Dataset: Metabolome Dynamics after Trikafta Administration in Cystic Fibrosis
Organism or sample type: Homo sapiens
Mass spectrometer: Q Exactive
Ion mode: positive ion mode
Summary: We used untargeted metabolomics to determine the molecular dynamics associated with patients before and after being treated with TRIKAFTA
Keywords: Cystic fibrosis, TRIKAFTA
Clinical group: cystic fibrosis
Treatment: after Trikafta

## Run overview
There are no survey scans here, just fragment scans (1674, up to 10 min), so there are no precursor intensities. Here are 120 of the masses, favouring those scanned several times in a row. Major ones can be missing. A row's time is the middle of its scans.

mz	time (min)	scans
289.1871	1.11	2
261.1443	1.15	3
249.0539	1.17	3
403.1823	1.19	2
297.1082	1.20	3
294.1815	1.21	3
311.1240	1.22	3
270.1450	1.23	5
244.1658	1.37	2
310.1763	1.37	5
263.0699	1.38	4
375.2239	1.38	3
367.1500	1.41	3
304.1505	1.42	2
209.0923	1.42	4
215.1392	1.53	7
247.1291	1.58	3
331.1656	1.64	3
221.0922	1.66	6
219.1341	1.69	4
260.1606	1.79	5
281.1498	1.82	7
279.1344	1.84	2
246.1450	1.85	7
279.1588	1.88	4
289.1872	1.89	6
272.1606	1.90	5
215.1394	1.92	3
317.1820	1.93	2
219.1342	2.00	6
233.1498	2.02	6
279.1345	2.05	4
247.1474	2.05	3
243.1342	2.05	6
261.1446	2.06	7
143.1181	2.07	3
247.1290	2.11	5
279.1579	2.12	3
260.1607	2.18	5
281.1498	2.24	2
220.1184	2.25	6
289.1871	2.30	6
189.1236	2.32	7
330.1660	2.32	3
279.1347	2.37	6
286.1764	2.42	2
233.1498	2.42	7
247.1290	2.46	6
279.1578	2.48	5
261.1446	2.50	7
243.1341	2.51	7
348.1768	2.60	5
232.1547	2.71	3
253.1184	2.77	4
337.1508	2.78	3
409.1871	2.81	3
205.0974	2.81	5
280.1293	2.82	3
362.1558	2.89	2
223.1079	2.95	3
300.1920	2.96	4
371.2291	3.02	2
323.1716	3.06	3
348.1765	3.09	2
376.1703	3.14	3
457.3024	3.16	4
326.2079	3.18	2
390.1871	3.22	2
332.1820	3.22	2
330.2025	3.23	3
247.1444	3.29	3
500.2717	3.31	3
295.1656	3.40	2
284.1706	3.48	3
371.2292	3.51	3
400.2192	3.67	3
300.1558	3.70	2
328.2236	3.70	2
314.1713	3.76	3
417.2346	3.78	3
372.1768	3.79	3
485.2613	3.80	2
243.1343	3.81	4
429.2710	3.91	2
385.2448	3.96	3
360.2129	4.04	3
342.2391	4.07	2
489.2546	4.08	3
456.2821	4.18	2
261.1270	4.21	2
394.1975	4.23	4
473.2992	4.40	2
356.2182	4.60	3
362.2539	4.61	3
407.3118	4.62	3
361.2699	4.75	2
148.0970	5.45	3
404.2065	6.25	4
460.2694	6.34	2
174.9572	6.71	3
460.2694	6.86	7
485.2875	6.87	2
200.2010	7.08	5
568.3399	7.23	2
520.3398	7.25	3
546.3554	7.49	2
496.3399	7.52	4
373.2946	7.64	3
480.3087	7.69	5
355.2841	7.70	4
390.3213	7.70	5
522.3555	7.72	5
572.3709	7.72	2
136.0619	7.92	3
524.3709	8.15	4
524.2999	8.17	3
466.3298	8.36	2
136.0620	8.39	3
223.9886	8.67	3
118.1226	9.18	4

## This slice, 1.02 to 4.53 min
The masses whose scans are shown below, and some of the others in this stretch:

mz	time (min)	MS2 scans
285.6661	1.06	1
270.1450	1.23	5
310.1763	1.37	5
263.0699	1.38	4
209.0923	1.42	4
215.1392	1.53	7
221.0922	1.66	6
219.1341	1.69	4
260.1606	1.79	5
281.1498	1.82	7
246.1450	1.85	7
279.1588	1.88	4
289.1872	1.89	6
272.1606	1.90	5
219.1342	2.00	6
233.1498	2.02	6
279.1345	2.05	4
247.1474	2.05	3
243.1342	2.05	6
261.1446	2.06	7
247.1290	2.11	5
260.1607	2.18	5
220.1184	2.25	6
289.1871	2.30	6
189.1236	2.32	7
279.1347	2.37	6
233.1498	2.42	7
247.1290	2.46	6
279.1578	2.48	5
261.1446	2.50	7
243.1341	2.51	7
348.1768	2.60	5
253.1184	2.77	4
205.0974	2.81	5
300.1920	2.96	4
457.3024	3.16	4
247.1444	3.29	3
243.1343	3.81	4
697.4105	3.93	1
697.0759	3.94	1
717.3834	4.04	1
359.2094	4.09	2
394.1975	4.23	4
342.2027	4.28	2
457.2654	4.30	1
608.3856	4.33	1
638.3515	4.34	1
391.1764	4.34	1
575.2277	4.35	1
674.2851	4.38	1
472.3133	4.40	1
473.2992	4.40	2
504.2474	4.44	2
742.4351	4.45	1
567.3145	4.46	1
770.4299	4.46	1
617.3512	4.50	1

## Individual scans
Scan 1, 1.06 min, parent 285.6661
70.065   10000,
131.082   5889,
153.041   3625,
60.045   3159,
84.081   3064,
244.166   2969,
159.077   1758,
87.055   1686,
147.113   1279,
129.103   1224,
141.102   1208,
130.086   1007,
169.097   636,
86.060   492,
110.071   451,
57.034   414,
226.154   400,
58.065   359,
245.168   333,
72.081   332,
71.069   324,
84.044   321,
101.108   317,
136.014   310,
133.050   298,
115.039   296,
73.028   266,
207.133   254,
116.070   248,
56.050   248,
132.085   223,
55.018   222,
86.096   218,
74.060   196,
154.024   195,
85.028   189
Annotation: Fragments with one fitting formula: 84.081 C5H10N+, 70.065 C4H8N+, 60.045 C2H6NO+. Possible markers: 84.081 (lysine or pipecolate immonium), 70.065 (proline immonium). No confident formula. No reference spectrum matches.

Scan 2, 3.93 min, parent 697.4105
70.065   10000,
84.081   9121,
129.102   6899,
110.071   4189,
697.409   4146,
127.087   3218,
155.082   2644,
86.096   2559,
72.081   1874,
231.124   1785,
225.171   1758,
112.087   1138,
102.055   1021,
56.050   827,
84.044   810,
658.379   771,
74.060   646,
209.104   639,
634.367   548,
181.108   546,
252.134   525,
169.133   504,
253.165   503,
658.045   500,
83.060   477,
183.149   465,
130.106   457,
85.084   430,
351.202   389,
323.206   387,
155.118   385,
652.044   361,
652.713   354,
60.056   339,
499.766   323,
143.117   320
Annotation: Fragments with one fitting formula: 155.082 C7H11N2O2+, 129.102 C6H13N2O+, 127.087 C6H11N2O+, 112.087 C5H10N3+, 110.071 C5H8N3+, 102.055 C4H8NO2+, 86.096 C5H12N+, 84.081 C5H10N+, 84.044 C4H6NO+, 74.060 C3H8NO+, 72.081 C4H10N+, 70.065 C4H8N+, 56.050 C3H6N+. Possible markers: 110.071 (histidine immonium), 86.096 (leucine or isoleucine immonium), 84.081 (lysine or pipecolate immonium). No confident formula. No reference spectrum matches.

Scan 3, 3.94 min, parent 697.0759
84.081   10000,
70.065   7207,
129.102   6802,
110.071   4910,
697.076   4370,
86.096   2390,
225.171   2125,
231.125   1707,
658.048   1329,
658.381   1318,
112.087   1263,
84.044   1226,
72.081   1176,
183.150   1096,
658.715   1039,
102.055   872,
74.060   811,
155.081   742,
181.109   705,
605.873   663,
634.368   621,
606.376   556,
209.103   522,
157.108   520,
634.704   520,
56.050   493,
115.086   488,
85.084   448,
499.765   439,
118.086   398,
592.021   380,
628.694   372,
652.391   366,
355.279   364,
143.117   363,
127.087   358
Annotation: Fragments with one fitting formula: 157.108 C6H13N4O+, 155.081 C7H11N2O2+, 129.102 C6H13N2O+, 112.087 C5H10N3+, 110.071 C5H8N3+, 102.055 C4H8NO2+, 86.096 C5H12N+, 84.081 C5H10N+, 84.044 C4H6NO+, 74.060 C3H8NO+, 72.081 C4H10N+, 70.065 C4H8N+. Possible markers: 110.071 (histidine immonium), 86.096 (leucine or isoleucine immonium), 84.081 (lysine or pipecolate immonium). No confident formula. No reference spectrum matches.

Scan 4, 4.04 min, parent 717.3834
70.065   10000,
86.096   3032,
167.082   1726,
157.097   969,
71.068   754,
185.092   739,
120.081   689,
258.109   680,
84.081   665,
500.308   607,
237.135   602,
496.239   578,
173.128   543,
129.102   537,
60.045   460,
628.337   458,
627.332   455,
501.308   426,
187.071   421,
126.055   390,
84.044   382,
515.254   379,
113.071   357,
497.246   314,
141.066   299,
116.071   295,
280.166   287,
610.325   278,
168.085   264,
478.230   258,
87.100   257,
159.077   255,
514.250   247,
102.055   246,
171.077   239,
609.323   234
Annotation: Fragments with one fitting formula: 173.128 C8H17N2O2+, 167.082 C8H11N2O2+, 157.097 C7H13N2O2+, 129.102 C6H13N2O+, 120.081 C8H10N+, 86.096 C5H12N+, 84.081 C5H10N+, 70.065 C4H8N+. Possible markers: 86.096 (leucine or isoleucine immonium), 70.065 (proline immonium). No confident formula. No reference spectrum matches.

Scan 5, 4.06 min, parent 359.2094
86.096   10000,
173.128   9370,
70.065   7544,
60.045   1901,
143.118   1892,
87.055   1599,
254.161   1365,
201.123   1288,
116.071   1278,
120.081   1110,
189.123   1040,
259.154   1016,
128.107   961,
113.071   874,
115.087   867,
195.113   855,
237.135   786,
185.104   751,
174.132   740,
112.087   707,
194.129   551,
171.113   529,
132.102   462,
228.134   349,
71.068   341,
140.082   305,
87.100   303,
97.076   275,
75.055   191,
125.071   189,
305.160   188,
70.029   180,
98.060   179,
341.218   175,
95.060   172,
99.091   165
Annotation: Fragments with one fitting formula: 173.128 C8H17N2O2+, 171.113 C8H15N2O2+, 143.118 C7H15N2O+, 128.107 C7H14NO+, 120.081 C8H10N+, 116.071 C5H10NO2+, 115.087 C5H11N2O+, 113.071 C5H9N2O+, 112.087 C5H10N3+, 87.055 C3H7N2O+, 86.096 C5H12N+, 70.065 C4H8N+, 60.045 C2H6NO+. Possible markers: 86.096 (leucine or isoleucine immonium), 70.065 (proline immonium). No confident formula. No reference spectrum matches.

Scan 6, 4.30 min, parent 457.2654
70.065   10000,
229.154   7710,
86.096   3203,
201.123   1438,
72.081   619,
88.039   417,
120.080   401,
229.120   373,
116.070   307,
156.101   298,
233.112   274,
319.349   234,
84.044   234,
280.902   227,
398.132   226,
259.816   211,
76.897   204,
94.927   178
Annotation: Composition C21H37N4O7+; not identified further. (p = 1.00). Likely class: Polypeptides.
Assigned peaks: 70.065 C4H8N+ | 72.081 C4H10N+ | 86.096 C5H12N+ | 88.039 C3H6NO2+ | 120.080 C8H10N+ | 201.123 C9H17N2O3+ | 229.154 C11H21N2O3+

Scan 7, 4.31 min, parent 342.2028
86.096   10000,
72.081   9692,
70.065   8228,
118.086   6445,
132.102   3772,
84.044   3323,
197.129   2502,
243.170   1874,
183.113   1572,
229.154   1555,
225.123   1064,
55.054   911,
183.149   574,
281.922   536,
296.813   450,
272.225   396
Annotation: Composition C16H28N3O5+; not identified further. (p = 0.93).
Assigned peaks: 55.054 C4H7+ | 70.065 C4H8N+ | 72.081 C4H10N+ | 84.044 C4H6NO+ | 86.096 C5H12N+ | 118.086 C5H12NO2+ | 132.102 C6H14NO2+ | 183.113 C9H15N2O2+ | 183.149 C10H19N2O+ | 197.129 C10H17N2O2+ | 225.123 C11H17N2O3+ | 229.154 C11H21N2O3+ | 243.170 C12H23N2O3+

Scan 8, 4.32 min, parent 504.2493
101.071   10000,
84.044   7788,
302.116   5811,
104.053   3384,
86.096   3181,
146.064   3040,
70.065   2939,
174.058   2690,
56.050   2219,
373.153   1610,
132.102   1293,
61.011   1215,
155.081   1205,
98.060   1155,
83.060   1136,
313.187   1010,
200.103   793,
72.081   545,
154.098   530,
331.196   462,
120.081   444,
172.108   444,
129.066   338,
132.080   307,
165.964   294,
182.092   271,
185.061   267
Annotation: Likely formula C21H37N5O7S ([M+H]+, ion C21H38N5O7S+). (p = 0.99). Likely class: Carboxylic acids and derivatives.
Chance of each structure for C21H37N5O7S [M+H]+: CSCCC(NC(C)=O)C(=O)NC(CCC(N)=O)C(=O)NC(C)C(=O)NC(CC(C)C)C(=O)O (in silico), p=0.07 | CCC(C)C(NC(=O)C(C)NC(=O)C(CCC(N)=O)NC(=O)C(CCSC)NC(C)=O)C(=O)O (in silico), p=0.03 | none of these, p=0.90
Assigned peaks: 56.050 C3H6N+ | 61.011 C2H5S+ | 70.065 C4H8N+ | 72.081 C4H10N+ | 83.060 C4H7N2+ | 84.044 C4H6NO+ | 86.096 C5H12N+ | 98.060 C5H8NO+ | 101.071 C4H9N2O+ | 104.053 C4H10NS+ | 120.081 C8H10N+ | 132.102 C6H14NO2+ | 146.064 C6H12NOS+ | 154.098 C7H12N3O+ | 155.081 C7H11N2O2+ | 172.108 C7H14N3O2+ | 174.058 C7H12NO2S+ | 200.103 C8H14N3O3+ | 302.116 C12H20N3O4S+ | 313.187 C14H25N4O4+ | 331.196 C18H27N4S+ | 373.153 C15H25N4O5S+

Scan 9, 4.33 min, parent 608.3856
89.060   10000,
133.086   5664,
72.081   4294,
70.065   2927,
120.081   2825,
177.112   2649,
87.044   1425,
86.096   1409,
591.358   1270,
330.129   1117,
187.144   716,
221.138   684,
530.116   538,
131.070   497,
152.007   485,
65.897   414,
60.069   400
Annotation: Composition C26H58NO14+; not identified further. (p = 1.00). Likely class: Organooxygen compounds.
Assigned peaks: 87.044 C4H7O2+ | 89.060 C4H9O2+ | 131.070 C6H11O3+ | 133.086 C6H13O3+ | 177.112 C8H17O4+ | 221.138 C10H21O5+ | 591.358 C26H55O14+

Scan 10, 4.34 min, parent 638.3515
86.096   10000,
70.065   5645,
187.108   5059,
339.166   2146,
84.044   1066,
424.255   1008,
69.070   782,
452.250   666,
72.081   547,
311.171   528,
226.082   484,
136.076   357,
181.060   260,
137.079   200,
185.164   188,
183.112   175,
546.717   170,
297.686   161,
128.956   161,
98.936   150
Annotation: Likely formula C29H47N7O9 ([M+H]+, ion C29H48N7O9+). (p = 0.98). Likely class: Polypeptides.
Chance of each structure for C29H47N7O9 [M+H]+: CCC(C)C(NC(=O)C(CC(N)=O)NC(=O)C1CCC(=O)N1)C(=O)NC(C(=O)N1CCCC1C(=O)NC(C)C(=O)O)C(C)CC (in silico), p=0.17 | none of these, p=0.83
Assigned peaks: 69.070 C5H9+ | 70.065 C4H8N+ | 72.081 C4H10N+ | 84.044 C4H6NO+ | 86.096 C5H12N+ | 187.108 C8H15N2O3+ | 226.082 C9H12N3O4+ | 452.250 C21H34N5O6+

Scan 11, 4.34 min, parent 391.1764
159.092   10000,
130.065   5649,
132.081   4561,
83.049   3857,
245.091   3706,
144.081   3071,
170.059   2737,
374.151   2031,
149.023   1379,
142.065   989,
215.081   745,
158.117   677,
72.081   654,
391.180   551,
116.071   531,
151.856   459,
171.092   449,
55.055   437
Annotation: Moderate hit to H-trp-trp-oh, O=C(O)C(Cc1c[nH]c2ccccc12)NC(=O)C(N)Cc1c[nH]c2ccccc12; C22H22N4O3 as [M+H]+. The formula is firmer than the structure. Compound class: Carboxylic acids and derivatives.
Assigned peaks: 72.081 C4H10N+ | 116.071 C5H10NO2+ | 130.065 C9H8N+ | 132.081 C9H10N+ | 144.081 C10H10N+ | 149.023 C8H5O3+ | 159.092 C10H11N2+ | 170.059 C11H8NO+ | 171.092 C11H11N2+ | 215.081 C12H11N2O2+ | 245.091 C13H13N2O3+ | 374.151 C22H20N3O3+ | 391.180 C22H23N4O3+ precursor

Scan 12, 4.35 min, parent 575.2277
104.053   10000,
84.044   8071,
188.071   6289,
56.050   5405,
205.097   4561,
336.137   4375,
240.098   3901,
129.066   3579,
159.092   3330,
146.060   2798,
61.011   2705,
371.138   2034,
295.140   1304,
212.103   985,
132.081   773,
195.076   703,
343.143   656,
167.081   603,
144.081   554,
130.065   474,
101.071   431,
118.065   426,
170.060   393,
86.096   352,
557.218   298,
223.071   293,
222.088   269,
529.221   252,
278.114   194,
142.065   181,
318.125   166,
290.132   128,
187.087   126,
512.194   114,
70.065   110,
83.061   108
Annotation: Likely formula C26H34N6O7S ([M+H]+, ion C26H35N6O7S+). (p = 1.00). Likely class: Polypeptides.
Chance of each structure for C26H34N6O7S [M+H]+: CSCCC(NC(=O)C(CCC(N)=O)NC(=O)C1CCC(=O)N1)C(=O)NC(Cc1c[nH]c2ccccc12)C(=O)O (in silico), p=0.23 | none of these, p=0.77
Assigned peaks: 56.050 C3H6N+ | 61.011 C2H5S+ | 84.044 C4H6NO+ | 101.071 C4H9N2O+ | 104.053 C4H10NS+ | 118.065 C8H8N+ | 129.066 C5H9N2O2+ | 130.065 C9H8N+ | 132.081 C9H10N+ | 144.081 C10H10N+ | 146.060 C9H8NO+ | 159.092 C10H11N2+ | 167.081 C8H11N2O2+ | 188.071 C11H10NO2+ | 195.076 C9H11N2O3+ | 205.097 C11H13N2O2+ | 212.103 C9H14N3O3+ | 240.098 C10H14N3O4+ | 295.140 C13H19N4O4+

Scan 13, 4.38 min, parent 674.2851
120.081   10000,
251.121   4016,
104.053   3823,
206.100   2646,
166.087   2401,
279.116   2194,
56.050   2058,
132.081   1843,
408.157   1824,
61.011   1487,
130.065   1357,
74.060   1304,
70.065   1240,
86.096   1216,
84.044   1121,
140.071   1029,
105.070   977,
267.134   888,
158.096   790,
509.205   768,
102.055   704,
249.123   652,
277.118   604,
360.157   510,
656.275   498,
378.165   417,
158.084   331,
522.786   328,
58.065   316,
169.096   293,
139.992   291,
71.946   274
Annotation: Likely formula C32H43N5O9S ([M+H]+, ion C32H44N5O9S+). (p = 0.98). Likely class: Carboxylic acids and derivatives.
Chance of each structure for C32H43N5O9S [M+H]+: CSCCC(N)C(=O)NC(Cc1ccccc1)C(=O)NC(CCC(=O)O)C(=O)NC(C(=O)NC(Cc1ccccc1)C(=O)O)C(C)O (in silico), p=0.21 | none of these, p=0.79
Assigned peaks: 56.050 C3H6N+ | 61.011 C2H5S+ | 70.065 C4H8N+ | 74.060 C3H8NO+ | 84.044 C4H6NO+ | 86.096 C5H12N+ | 102.055 C4H8NO2+ | 104.053 C4H10NS+ | 105.070 C8H9+ | 120.081 C8H10N+ | 130.065 C9H8N+ | 132.081 C9H10N+ | 140.071 C7H10NO2+ | 158.096 C11H12N+ | 166.087 C9H12NO2+ | 206.100 C12H16NS+ | 249.123 C13H17N2O3+ | 251.121 C13H19N2OS+ | 267.134 C13H19N2O4+ | 277.118 C14H17N2O4+ | 408.157 C19H26N3O5S+ | 656.275 C32H42N5O8S+

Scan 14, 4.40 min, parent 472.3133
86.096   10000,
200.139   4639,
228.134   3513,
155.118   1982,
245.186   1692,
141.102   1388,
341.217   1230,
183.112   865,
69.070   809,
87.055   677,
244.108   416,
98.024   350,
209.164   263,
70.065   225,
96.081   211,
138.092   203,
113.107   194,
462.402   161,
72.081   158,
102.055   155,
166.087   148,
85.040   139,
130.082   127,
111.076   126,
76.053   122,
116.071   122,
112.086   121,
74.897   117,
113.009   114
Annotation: Likely formula C22H41N5O6 ([M+H]+, ion C22H42N5O6+). (p = 0.99).
Assigned peaks: 69.070 C5H9+ | 86.096 C5H12N+ | 87.055 C3H7N2O+ | 141.102 C7H13N2O+ | 155.118 C8H15N2O+ | 183.112 C9H15N2O2+ | 200.139 C9H18N3O2+ | 228.134 C10H18N3O3+ | 244.108 C13H14N3O2+ | 245.186 C12H25N2O3+ | 341.217 C16H29N4O4+

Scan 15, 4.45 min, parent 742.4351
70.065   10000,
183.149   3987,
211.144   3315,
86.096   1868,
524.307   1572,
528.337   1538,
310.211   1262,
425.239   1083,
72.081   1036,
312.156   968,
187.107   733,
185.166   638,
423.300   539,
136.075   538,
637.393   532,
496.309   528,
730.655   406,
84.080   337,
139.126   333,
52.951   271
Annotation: Likely formula C34H59N7O11 ([M+H]+, ion C34H60N7O11+). (p = 0.97). Likely class: Carboxylic acids and derivatives.
Assigned peaks: 70.065 C4H8N+ | 72.081 C4H10N+ | 86.096 C5H12N+ | 136.075 C8H10NO+ | 183.149 C10H19N2O+ | 185.166 C10H21N2O+ | 187.107 C8H15N2O3+ | 211.144 C11H19N2O2+ | 423.300 C27H39N2O2+ | 496.309 C19H42N7O8+ | 637.393 C31H53N6O8+

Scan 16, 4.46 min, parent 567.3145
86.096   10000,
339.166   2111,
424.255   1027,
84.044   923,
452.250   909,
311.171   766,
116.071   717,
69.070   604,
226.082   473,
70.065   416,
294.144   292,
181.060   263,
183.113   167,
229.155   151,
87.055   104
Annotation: Likely formula C26H42N6O8 ([M+H]+, ion C26H43N6O8+). (p = 0.95). Likely class: Polypeptides.
Chance of each structure for C26H42N6O8 [M+H]+: CCC(C)C(NC(=O)C(CC(N)=O)NC(=O)C1CCC(=O)N1)C(=O)NC(C(=O)N1CCCC1C(=O)O)C(C)CC (in silico), p=0.14 | none of these, p=0.86
Assigned peaks: 69.070 C5H9+ | 70.065 C4H8N+ | 84.044 C4H6NO+ | 86.096 C5H12N+ | 116.071 C5H10NO2+ | 226.082 C9H12N3O4+ | 339.166 C15H23N4O5+ | 424.255 C20H34N5O5+ | 452.250 C21H34N5O6+

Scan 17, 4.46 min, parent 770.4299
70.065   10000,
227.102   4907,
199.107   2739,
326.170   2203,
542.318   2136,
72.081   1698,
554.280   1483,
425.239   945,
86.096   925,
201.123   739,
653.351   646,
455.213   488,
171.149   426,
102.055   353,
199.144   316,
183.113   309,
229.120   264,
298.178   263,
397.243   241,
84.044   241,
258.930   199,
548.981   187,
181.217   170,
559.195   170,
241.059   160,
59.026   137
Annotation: Likely formula C35H59N7O12 ([M+H]+, ion C35H60N7O12+). (p = 0.95).
Assigned peaks: 70.065 C4H8N+ | 72.081 C4H10N+ | 86.096 C5H12N+ | 171.149 C9H19N2O+ | 199.107 C9H15N2O3+ | 201.123 C9H17N2O3+ | 227.102 C10H15N2O4+

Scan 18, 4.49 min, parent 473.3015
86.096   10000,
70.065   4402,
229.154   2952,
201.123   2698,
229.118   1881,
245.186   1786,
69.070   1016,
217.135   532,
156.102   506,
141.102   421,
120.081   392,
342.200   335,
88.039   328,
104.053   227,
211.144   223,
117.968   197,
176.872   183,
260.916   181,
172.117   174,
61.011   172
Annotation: Fragments with one fitting formula: 156.102 C8H14NO2+, 86.096 C5H12N+, 70.065 C4H8N+, 69.070 C5H9+. Possible markers: 86.096 (leucine or isoleucine immonium), 70.065 (proline immonium). Tentative formulas, best first: C27H41N2O5+, score 0.47. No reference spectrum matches.

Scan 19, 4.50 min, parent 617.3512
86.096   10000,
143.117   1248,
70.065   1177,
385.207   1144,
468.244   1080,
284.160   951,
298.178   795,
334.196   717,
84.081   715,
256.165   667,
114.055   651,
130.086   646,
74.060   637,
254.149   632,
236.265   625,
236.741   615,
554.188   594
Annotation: Likely formula C27H48N6O10 ([M+H]+, ion C27H49N6O10+). (p = 0.88). Likely class: Polypeptides.
Assigned peaks: 70.065 C4H8N+ | 74.060 C3H8NO+ | 84.081 C5H10N+ | 86.096 C5H12N+ | 114.055 C5H8NO2+ | 130.086 C6H12NO2+ | 143.117 C7H15N2O+ | 254.149 C12H20N3O3+ | 256.165 C12H22N3O3+ | 284.160 C13H22N3O4+ | 468.244 C21H34N5O7+

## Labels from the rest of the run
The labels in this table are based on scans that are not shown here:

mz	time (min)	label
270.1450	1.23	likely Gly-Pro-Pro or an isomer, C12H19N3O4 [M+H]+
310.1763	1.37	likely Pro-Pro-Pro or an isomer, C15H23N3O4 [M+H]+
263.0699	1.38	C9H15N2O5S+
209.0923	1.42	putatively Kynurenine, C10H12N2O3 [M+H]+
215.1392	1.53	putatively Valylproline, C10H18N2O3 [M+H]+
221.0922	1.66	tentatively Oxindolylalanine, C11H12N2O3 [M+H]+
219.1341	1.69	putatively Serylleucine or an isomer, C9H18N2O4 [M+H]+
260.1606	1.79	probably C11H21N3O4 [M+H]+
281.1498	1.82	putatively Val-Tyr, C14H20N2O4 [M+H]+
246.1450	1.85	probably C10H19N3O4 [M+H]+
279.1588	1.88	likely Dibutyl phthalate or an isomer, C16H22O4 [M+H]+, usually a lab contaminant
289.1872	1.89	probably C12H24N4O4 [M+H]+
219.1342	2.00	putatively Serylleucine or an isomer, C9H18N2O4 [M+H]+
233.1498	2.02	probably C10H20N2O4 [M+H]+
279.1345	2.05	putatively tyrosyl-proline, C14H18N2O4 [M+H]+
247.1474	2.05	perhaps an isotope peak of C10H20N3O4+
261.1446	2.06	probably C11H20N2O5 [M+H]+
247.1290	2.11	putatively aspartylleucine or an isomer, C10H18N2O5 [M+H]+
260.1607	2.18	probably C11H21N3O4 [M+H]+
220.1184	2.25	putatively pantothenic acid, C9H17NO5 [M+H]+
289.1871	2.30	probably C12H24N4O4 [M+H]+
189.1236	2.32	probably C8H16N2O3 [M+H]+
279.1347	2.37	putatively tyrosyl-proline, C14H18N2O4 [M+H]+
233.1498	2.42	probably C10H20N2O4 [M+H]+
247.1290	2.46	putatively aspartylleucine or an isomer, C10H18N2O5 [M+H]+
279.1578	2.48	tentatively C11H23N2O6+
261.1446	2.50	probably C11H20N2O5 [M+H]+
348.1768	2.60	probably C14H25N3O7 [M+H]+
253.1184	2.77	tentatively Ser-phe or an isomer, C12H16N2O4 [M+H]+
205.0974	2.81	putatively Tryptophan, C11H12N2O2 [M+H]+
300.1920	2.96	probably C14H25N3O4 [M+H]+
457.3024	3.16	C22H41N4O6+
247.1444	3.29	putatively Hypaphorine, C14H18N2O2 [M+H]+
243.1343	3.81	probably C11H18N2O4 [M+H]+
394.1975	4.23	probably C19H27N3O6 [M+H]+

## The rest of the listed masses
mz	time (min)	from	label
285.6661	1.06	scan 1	unknown
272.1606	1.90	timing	probably [M+H-NH3]+ of the molecule that gives 289.1872 (C12H24N4O4)
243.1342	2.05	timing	probably [M+H-H2O]+ of the molecule that gives 261.1446 (C11H20N2O5)
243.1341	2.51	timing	probably [M+H-H2O]+ of the molecule that gives 261.1446 (C11H20N2O5)
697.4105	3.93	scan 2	unknown
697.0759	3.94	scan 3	unknown
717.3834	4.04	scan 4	unknown
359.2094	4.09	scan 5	unknown
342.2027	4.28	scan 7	C16H28N3O5+
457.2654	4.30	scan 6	C21H37N4O7+
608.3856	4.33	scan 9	C26H58NO14+
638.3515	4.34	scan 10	probably C29H47N7O9 [M+H]+
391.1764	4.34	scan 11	tentatively H-trp-trp-oh or an isomer, C22H22N4O3 [M+H]+
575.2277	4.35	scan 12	probably C26H34N6O7S [M+H]+
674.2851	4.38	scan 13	probably C32H43N5O9S [M+H]+
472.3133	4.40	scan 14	probably C22H41N5O6 [M+H]+
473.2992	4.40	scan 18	unknown
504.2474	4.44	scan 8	probably C21H37N5O7S [M+H]+
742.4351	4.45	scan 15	probably C34H59N7O11 [M+H]+
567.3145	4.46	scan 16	probably C26H42N6O8 [M+H]+
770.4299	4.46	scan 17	probably C35H59N7O12 [M+H]+
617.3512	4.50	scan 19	probably C27H48N6O10 [M+H]+

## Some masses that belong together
- At 1.89 min, 2 masses probably come from one molecule, C12H24N4O4: 289.1872 [M+H]+ and 272.1606 [M+H-NH3]+.
- At 2.06 min, 2 masses probably come from one molecule, C11H20N2O5: 261.1446 [M+H]+ and 243.1342 [M+H-H2O]+.
- At 2.50 min, 2 masses probably come from one molecule, C11H20N2O5: 261.1446 [M+H]+ and 243.1341 [M+H-H2O]+.